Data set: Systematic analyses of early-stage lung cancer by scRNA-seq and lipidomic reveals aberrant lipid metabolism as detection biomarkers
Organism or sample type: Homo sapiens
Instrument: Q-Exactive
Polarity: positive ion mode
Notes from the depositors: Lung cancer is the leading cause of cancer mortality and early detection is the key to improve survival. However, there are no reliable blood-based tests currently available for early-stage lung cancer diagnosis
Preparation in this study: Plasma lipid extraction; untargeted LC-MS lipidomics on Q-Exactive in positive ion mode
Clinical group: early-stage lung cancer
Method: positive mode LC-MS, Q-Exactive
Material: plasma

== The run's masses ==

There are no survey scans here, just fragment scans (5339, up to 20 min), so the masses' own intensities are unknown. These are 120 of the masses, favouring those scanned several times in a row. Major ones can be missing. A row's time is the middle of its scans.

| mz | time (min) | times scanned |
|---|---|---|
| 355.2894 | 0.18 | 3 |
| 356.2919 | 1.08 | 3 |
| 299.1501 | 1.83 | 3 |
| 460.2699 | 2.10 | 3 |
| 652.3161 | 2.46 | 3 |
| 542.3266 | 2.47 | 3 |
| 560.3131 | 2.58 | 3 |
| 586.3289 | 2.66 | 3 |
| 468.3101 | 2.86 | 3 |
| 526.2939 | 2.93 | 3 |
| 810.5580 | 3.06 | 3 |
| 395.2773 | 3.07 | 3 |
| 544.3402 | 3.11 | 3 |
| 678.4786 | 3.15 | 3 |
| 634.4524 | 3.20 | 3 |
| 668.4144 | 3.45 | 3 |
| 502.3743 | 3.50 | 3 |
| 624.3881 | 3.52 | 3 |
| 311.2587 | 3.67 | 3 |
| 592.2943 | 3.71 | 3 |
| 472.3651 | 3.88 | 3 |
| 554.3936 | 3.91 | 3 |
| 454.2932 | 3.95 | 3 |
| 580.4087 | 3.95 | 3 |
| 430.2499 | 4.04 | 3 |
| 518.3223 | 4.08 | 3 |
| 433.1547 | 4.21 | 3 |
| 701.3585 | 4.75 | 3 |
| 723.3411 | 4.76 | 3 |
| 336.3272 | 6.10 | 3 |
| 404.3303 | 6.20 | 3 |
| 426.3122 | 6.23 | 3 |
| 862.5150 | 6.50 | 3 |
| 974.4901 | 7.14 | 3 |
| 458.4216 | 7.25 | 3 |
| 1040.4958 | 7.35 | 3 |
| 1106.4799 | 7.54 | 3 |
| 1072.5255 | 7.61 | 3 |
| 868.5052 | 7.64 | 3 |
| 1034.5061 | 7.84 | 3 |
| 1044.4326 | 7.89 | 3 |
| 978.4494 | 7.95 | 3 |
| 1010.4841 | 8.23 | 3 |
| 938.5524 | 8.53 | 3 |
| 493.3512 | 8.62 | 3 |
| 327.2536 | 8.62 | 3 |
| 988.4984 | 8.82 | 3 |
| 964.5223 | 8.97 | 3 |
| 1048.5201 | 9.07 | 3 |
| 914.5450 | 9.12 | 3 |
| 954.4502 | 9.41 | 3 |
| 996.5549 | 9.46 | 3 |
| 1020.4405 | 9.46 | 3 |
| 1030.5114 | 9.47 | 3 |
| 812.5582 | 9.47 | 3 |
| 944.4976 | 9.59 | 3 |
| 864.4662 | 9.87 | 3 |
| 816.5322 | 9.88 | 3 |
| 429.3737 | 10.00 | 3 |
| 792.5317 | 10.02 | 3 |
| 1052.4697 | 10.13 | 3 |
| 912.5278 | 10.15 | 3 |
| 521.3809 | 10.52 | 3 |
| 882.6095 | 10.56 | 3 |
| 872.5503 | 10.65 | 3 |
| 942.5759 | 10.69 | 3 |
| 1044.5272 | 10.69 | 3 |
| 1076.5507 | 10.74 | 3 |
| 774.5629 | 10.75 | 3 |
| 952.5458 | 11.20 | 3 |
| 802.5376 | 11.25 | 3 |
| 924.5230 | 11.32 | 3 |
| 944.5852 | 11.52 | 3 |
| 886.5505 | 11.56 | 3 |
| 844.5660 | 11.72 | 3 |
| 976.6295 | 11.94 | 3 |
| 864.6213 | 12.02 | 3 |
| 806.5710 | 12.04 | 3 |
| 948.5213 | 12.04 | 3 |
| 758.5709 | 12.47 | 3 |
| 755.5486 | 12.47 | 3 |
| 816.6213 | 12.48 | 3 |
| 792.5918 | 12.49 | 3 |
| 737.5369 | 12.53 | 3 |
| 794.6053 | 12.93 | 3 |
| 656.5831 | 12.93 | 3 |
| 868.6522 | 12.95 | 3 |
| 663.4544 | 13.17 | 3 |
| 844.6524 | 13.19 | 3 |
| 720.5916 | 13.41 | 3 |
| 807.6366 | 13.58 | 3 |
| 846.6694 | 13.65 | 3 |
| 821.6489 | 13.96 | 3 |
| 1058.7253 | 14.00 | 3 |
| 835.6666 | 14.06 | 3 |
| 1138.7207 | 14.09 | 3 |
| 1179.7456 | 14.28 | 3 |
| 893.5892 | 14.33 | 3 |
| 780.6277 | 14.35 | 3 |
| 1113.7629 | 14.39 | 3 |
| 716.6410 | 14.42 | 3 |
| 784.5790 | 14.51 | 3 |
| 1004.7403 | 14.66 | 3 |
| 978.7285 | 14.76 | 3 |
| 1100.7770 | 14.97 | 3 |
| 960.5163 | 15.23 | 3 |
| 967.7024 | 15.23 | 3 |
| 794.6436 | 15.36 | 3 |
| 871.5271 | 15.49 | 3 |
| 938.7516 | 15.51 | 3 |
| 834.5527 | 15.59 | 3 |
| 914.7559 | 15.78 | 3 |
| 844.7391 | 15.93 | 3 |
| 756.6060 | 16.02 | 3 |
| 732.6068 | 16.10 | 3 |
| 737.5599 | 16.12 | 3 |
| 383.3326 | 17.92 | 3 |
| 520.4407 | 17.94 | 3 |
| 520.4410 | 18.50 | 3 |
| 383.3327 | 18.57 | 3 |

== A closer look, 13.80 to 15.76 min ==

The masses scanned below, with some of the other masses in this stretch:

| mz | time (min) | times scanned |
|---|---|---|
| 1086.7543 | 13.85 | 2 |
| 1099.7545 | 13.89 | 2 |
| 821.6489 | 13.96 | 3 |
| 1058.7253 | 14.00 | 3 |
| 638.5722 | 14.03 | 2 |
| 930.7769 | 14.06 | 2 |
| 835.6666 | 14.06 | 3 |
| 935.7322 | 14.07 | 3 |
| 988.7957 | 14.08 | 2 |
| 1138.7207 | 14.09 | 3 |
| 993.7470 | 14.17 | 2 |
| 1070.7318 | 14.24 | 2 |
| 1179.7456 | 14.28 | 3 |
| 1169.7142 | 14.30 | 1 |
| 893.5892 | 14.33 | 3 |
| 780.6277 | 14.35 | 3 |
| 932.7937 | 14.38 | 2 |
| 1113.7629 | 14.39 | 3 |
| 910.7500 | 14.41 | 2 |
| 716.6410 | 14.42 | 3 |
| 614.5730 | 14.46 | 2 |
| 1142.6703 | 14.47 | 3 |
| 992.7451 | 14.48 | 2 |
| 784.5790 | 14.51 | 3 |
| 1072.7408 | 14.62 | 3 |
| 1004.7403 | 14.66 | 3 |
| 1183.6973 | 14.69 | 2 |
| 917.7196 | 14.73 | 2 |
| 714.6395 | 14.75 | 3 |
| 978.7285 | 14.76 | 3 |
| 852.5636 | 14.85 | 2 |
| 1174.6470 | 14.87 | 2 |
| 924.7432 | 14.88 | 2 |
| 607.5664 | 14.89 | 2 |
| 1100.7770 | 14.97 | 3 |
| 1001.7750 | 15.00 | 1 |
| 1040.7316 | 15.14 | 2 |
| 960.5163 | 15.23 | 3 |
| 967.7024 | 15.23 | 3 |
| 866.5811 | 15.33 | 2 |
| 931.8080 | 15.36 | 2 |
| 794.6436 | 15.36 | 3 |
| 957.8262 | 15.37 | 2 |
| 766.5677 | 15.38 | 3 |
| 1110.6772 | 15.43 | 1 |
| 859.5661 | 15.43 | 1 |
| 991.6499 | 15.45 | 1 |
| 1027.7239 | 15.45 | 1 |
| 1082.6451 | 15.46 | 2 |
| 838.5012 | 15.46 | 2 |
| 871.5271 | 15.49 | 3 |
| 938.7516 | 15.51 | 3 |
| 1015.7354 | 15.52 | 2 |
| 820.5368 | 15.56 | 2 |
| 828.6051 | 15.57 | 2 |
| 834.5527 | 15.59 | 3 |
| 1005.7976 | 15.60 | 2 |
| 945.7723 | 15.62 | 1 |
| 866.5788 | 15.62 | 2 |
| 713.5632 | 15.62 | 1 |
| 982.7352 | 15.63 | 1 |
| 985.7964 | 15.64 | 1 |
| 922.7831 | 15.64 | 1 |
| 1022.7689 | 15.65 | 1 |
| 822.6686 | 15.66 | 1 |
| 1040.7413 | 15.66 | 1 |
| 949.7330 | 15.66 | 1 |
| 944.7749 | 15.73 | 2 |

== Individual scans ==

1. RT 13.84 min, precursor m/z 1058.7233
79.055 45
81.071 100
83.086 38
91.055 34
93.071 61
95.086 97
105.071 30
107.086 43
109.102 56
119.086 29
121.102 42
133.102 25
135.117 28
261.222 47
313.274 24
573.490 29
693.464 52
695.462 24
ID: By mass alone: 135.117 C10H15+, 133.102 C10H13+, 121.102 C9H13+, 119.086 C9H11+, 109.102 C8H13+, 107.086 C8H11+, 105.071 C8H9+, 95.086 C7H11+, 93.071 C7H9+, 91.055 C7H7+, 83.086 C6H11+, 81.071 C6H9+, 79.055 C6H7+. Possible markers: 91.055 (benzyl or tropylium). No confident formula. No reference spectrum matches.

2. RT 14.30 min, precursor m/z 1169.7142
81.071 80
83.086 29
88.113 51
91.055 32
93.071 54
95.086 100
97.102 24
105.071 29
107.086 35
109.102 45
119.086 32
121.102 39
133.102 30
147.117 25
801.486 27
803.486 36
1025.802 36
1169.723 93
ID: By mass alone: 133.102 C10H13+, 121.102 C9H13+, 119.086 C9H11+, 109.102 C8H13+, 107.086 C8H11+, 105.071 C8H9+, 97.102 C7H13+, 95.086 C7H11+, 93.071 C7H9+, 91.055 C7H7+, 88.113 C5H14N+, 83.086 C6H11+, 81.071 C6H9+. Possible markers: 91.055 (benzyl or tropylium). No confident formula. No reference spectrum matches.

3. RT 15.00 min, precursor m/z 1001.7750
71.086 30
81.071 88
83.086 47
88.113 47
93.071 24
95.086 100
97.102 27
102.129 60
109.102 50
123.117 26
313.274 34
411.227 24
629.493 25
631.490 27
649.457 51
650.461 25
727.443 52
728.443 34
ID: By mass alone: 123.117 C9H15+, 109.102 C8H13+, 102.129 C6H16N+, 97.102 C7H13+, 95.086 C7H11+, 93.071 C7H9+, 88.113 C5H14N+, 83.086 C6H11+, 81.071 C6H9+, 71.086 C5H11+. No confident formula. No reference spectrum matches.

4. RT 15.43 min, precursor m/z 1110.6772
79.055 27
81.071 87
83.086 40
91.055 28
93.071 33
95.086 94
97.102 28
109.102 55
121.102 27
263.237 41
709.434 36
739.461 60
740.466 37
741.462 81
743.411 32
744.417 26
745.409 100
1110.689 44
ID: By mass alone: 121.102 C9H13+, 109.102 C8H13+, 97.102 C7H13+, 95.086 C7H11+, 93.071 C7H9+, 91.055 C7H7+, 83.086 C6H11+, 81.071 C6H9+, 79.055 C6H7+. Possible markers: 91.055 (benzyl or tropylium). No confident formula. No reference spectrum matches.

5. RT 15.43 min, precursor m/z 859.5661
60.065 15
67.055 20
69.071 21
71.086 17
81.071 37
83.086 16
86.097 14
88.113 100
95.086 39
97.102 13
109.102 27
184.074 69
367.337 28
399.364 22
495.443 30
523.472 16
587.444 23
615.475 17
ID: By mass alone: 109.102 C8H13+, 97.102 C7H13+, 95.086 C7H11+, 88.113 C5H14N+, 86.097 C5H12N+, 83.086 C6H11+, 81.071 C6H9+, 71.086 C5H11+, 69.071 C5H9+, 67.055 C5H7+. No confident formula. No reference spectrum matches.

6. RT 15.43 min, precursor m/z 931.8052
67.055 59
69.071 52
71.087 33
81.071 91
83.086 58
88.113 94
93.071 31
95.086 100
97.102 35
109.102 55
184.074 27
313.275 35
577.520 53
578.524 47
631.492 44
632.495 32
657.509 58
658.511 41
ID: Ion formula probably C57H107N2O7+. Another ion of the same compound would help confirm this. (p = 0.69).
Peak formulas, by exact mass: 67.055 C5H7+; 69.071 C5H9+; 71.087 C5H11+; 81.071 C6H9+; 83.086 C6H11+; 88.113 C5H14N+; 93.071 C7H9+; 95.086 C7H11+; 97.102 C7H13+; 109.102 C8H13+; 313.275 C19H37O3+; 632.495 C38H66NO6+

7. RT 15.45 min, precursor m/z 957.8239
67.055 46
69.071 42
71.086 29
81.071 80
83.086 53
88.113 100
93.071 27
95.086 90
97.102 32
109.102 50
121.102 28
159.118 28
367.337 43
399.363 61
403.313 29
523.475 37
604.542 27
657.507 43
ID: Ion formula probably C59H109N2O7+. Another ion of the same compound would help confirm this. (p = 0.83).
Peak formulas, by exact mass: 67.055 C5H7+; 69.071 C5H9+; 71.086 C5H11+; 81.071 C6H9+; 83.086 C6H11+; 88.113 C5H14N+; 93.071 C7H9+; 95.086 C7H11+; 97.102 C7H13+; 109.102 C8H13+; 121.102 C9H13+; 159.118 C12H15+; 403.313 C28H39N2+

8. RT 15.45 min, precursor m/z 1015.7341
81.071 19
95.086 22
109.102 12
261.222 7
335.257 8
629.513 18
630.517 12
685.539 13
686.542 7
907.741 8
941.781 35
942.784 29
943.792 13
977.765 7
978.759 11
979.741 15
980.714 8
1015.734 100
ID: By mass alone: 109.102 C8H13+, 95.086 C7H11+, 81.071 C6H9+. No confident formula. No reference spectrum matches.

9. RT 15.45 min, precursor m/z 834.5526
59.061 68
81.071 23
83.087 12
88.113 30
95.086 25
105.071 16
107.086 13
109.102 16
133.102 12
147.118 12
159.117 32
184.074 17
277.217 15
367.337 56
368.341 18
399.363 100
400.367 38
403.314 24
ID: By mass alone: 147.118 C11H15+, 133.102 C10H13+, 109.102 C8H13+, 107.086 C8H11+, 105.071 C8H9+, 95.086 C7H11+, 88.113 C5H14N+, 83.087 C6H11+, 81.071 C6H9+, 59.061 C2H7N2+. No confident formula. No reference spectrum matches.

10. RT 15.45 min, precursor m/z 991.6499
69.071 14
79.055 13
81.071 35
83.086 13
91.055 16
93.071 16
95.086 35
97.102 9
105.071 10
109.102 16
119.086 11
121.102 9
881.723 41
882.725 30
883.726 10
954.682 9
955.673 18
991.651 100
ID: Neutral losses: HCl to 955.673. By mass alone: 121.102 C9H13+, 119.086 C9H11+, 109.102 C8H13+, 105.071 C8H9+, 97.102 C7H13+, 95.086 C7H11+, 93.071 C7H9+, 91.055 C7H7+, 83.086 C6H11+, 81.071 C6H9+, 79.055 C6H7+, 69.071 C5H9+. Possible markers: 91.055 (benzyl or tropylium). No confident formula. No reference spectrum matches.

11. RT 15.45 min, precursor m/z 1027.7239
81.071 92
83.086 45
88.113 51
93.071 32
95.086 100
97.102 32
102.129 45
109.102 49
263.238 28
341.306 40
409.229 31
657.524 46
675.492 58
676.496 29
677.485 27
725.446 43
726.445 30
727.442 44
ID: By mass alone: 109.102 C8H13+, 102.129 C6H16N+, 97.102 C7H13+, 95.086 C7H11+, 93.071 C7H9+, 88.113 C5H14N+, 83.086 C6H11+, 81.071 C6H9+. No confident formula. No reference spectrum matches.

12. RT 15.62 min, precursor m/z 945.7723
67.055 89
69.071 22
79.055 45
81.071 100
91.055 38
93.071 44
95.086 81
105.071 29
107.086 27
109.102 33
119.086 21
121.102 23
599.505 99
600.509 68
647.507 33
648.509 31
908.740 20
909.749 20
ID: Ion formula probably C61H102NO6+.

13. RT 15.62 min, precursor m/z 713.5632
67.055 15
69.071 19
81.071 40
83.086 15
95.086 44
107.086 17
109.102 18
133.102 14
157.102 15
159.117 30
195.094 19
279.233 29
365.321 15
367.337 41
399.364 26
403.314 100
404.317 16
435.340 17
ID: By mass alone: 133.102 C10H13+, 109.102 C8H13+, 107.086 C8H11+, 95.086 C7H11+, 83.086 C6H11+, 81.071 C6H9+, 69.071 C5H9+, 67.055 C5H7+. No confident formula. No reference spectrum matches.

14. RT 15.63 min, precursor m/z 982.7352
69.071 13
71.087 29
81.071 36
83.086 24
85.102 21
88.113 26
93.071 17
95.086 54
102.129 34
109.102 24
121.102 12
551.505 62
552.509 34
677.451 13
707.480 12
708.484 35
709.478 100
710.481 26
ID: By mass alone: 121.102 C9H13+, 109.102 C8H13+, 102.129 C6H16N+, 95.086 C7H11+, 93.071 C7H9+, 88.113 C5H14N+, 85.102 C6H13+, 83.086 C6H11+, 81.071 C6H9+, 71.087 C5H11+, 69.071 C5H9+. No confident formula. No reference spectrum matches.

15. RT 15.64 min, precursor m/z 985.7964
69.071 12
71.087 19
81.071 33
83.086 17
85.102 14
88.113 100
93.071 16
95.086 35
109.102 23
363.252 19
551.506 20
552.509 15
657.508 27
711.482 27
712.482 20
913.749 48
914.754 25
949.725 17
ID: Ion formula probably C63H105N2O6+. Another ion of the same compound would help confirm this. (p = 0.82).
Peak formulas, by exact mass: 69.071 C5H9+; 71.087 C5H11+; 81.071 C6H9+; 83.086 C6H11+; 85.102 C6H13+; 88.113 C5H14N+; 93.071 C7H9+; 95.086 C7H11+; 109.102 C8H13+; 363.252 C17H35N2O6+; 551.506 C35H67O4+; 552.509 C37H64N2O+•; 657.508 C43H65N2O3+; 913.749 C59H97N2O5+ (C4H8O lost); 914.754 C59H98N2O5+•

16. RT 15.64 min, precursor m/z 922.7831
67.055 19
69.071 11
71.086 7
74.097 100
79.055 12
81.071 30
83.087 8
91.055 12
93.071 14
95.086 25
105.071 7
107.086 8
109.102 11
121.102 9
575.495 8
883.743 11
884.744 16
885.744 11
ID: By mass alone: 121.102 C9H13+, 109.102 C8H13+, 107.086 C8H11+, 105.071 C8H9+, 95.086 C7H11+, 93.071 C7H9+, 91.055 C7H7+, 83.087 C6H11+, 81.071 C6H9+, 79.055 C6H7+, 74.097 C4H12N+, 71.086 C5H11+, 69.071 C5H9+, 67.055 C5H7+. No confident formula. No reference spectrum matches.

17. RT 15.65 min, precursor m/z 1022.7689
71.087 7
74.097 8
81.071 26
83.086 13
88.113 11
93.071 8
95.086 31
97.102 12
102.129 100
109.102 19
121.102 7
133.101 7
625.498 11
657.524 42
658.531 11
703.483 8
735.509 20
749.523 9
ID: By mass alone: 121.102 C9H13+, 109.102 C8H13+, 102.129 C6H16N+, 97.102 C7H13+, 95.086 C7H11+, 93.071 C7H9+, 88.113 C5H14N+, 83.086 C6H11+, 81.071 C6H9+, 74.097 C4H12N+, 71.087 C5H11+. No confident formula. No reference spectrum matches.

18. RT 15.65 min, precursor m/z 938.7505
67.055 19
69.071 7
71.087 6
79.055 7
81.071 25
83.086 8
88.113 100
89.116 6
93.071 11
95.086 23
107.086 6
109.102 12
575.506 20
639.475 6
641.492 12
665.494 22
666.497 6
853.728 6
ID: Ion formula probably C58H100NO8+. Another ion of the same compound would help confirm this. (p = 0.62).
Peak formulas, by exact mass: 67.055 C5H7+; 69.071 C5H9+; 71.087 C5H11+; 79.055 C6H7+; 81.071 C6H9+; 83.086 C6H11+; 88.113 C5H14N+; 93.071 C7H9+; 95.086 C7H11+; 107.086 C8H11+; 109.102 C8H13+; 575.506 C37H67O4+; 641.492 C36H67NO8+•; 665.494 C38H67NO8+•; 853.728 C55H97O6+ (C3H3NO2 lost)

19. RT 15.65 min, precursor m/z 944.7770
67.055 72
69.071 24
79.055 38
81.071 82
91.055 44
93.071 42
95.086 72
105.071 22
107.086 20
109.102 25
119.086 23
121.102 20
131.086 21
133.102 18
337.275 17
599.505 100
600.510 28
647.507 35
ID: [M+NH4]+ of TG 58:10, C61H98O6 (rule-based lipid annotation).
Peak formulas, by exact mass: 67.055 C5H7+; 69.071 C5H9+; 79.055 C6H7+; 81.071 C6H9+; 91.055 C7H7+; 93.071 C7H9+; 95.086 C7H11+; 105.071 C8H9+; 107.086 C8H11+; 109.102 C8H13+; 119.086 C9H11+; 121.102 C9H13+; 131.086 C10H11+; 133.102 C10H13+; 337.275 C21H37O3+; 599.505 C39H67O4+; 647.507 C43H67O4+

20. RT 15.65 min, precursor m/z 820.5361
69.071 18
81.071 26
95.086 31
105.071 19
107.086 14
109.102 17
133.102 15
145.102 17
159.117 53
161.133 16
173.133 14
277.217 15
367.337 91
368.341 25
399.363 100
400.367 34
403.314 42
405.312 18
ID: By mass alone: 161.133 C12H17+, 159.117 C12H15+, 133.102 C10H13+, 109.102 C8H13+, 107.086 C8H11+, 105.071 C8H9+, 95.086 C7H11+, 81.071 C6H9+, 69.071 C5H9+. No confident formula. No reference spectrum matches.

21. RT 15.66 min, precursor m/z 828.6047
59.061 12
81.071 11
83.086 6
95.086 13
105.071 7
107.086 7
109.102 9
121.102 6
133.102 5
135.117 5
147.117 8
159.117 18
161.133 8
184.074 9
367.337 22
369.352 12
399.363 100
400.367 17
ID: By mass alone: 147.117 C11H15+, 135.117 C10H15+, 133.102 C10H13+, 121.102 C9H13+, 109.102 C8H13+, 107.086 C8H11+, 105.071 C8H9+, 95.086 C7H11+, 83.086 C6H11+, 81.071 C6H9+, 59.061 C2H7N2+. No confident formula. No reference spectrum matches.

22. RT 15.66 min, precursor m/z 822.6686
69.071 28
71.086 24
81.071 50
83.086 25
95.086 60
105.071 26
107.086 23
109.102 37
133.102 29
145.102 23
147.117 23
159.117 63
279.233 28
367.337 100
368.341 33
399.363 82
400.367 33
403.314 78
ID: By mass alone: 147.117 C11H15+, 145.102 C11H13+, 133.102 C10H13+, 109.102 C8H13+, 107.086 C8H11+, 105.071 C8H9+, 95.086 C7H11+, 83.086 C6H11+, 81.071 C6H9+, 71.086 C5H11+, 69.071 C5H9+. No confident formula. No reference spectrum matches.

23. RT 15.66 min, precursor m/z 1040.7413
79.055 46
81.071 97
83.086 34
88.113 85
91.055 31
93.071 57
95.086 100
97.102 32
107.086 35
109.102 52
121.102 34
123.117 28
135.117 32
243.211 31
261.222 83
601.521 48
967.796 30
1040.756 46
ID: By mass alone: 135.117 C10H15+, 123.117 C9H15+, 121.102 C9H13+, 109.102 C8H13+, 107.086 C8H11+, 97.102 C7H13+, 95.086 C7H11+, 93.071 C7H9+, 91.055 C7H7+, 88.113 C5H14N+, 83.086 C6H11+, 81.071 C6H9+, 79.055 C6H7+. Possible markers: 91.055 (benzyl or tropylium). No confident formula. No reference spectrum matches.

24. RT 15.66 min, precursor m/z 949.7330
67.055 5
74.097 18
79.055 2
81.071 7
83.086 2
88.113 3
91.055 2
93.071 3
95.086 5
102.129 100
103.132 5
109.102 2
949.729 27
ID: Elutes with scan 19, and together they fit one molecule, C61H98O6, as [M+NH4]+ there and [M+Na]+ here. The ion is then C61H98NaO6+.

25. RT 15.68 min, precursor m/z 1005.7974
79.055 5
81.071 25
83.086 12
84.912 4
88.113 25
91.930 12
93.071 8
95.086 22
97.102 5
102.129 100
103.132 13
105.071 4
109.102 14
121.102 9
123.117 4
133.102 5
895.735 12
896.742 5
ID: Ion formula probably C65H106NaO6+. Another ion of the same compound would help confirm this. Much of the strong signal is not assigned to this ion.

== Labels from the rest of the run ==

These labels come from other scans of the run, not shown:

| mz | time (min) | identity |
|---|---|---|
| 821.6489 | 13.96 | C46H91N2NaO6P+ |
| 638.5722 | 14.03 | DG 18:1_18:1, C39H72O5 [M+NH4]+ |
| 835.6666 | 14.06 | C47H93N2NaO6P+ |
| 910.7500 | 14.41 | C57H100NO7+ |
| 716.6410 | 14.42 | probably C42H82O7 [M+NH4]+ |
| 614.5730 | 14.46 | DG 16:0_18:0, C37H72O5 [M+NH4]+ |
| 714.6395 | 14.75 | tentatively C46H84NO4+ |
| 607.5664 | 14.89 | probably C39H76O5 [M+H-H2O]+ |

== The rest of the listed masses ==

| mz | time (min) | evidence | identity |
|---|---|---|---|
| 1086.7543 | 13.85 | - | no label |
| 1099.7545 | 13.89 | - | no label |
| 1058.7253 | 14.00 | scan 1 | no label |
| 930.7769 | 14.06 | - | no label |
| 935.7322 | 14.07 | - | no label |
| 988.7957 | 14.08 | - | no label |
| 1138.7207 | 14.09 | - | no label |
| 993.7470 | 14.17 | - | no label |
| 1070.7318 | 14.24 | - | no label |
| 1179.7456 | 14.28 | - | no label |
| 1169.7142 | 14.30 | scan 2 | no label |
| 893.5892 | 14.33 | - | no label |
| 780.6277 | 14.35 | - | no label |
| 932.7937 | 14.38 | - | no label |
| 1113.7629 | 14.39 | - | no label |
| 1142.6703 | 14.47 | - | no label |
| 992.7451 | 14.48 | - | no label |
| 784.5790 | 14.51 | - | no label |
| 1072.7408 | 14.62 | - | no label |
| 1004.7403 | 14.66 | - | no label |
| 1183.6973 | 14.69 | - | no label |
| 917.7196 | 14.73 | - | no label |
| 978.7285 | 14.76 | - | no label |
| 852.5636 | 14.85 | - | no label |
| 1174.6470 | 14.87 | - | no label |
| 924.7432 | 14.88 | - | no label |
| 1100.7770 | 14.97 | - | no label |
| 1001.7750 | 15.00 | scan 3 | no label |
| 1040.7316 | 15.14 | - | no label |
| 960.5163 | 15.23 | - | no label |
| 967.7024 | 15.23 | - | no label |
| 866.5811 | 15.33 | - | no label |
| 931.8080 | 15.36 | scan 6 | tentatively C57H107N2O7+ |
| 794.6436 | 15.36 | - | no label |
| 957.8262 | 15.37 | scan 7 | tentatively C59H109N2O7+ |
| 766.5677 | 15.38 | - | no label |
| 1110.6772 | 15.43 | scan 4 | no label |
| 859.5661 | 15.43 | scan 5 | no label |
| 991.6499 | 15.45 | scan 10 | no label |
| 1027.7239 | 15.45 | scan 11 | no label |
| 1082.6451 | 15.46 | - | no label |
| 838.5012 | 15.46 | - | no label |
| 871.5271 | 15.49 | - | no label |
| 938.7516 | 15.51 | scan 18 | tentatively C58H100NO8+ |
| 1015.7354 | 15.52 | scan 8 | no label |
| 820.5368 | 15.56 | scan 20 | no label |
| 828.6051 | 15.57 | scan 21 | no label |
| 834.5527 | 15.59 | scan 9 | no label |
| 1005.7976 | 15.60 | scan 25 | tentatively C65H106NaO6+ (the spectrum may be mixed) |
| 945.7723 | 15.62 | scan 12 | perhaps an isotope peak of C61H102NO6+ |
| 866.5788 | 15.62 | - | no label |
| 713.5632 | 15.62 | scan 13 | no label |
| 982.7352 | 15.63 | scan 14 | no label |
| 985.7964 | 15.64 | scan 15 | tentatively C63H105N2O6+ |
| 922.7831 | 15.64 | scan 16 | no label |
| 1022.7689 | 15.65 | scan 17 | no label |
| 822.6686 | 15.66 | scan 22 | no label |
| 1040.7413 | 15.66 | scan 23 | no label |
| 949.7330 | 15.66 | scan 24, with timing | probably [M+Na]+ of the molecule that gives 944.7749 (TG 58:10) |
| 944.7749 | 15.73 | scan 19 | TG 58:10, C61H98O6 [M+NH4]+ |

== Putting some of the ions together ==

- At 15.73 min, 2 masses probably come from one molecule, TG 58:10 (C61H98O6): 944.7749 [M+NH4]+ and 949.7330 [M+Na]+.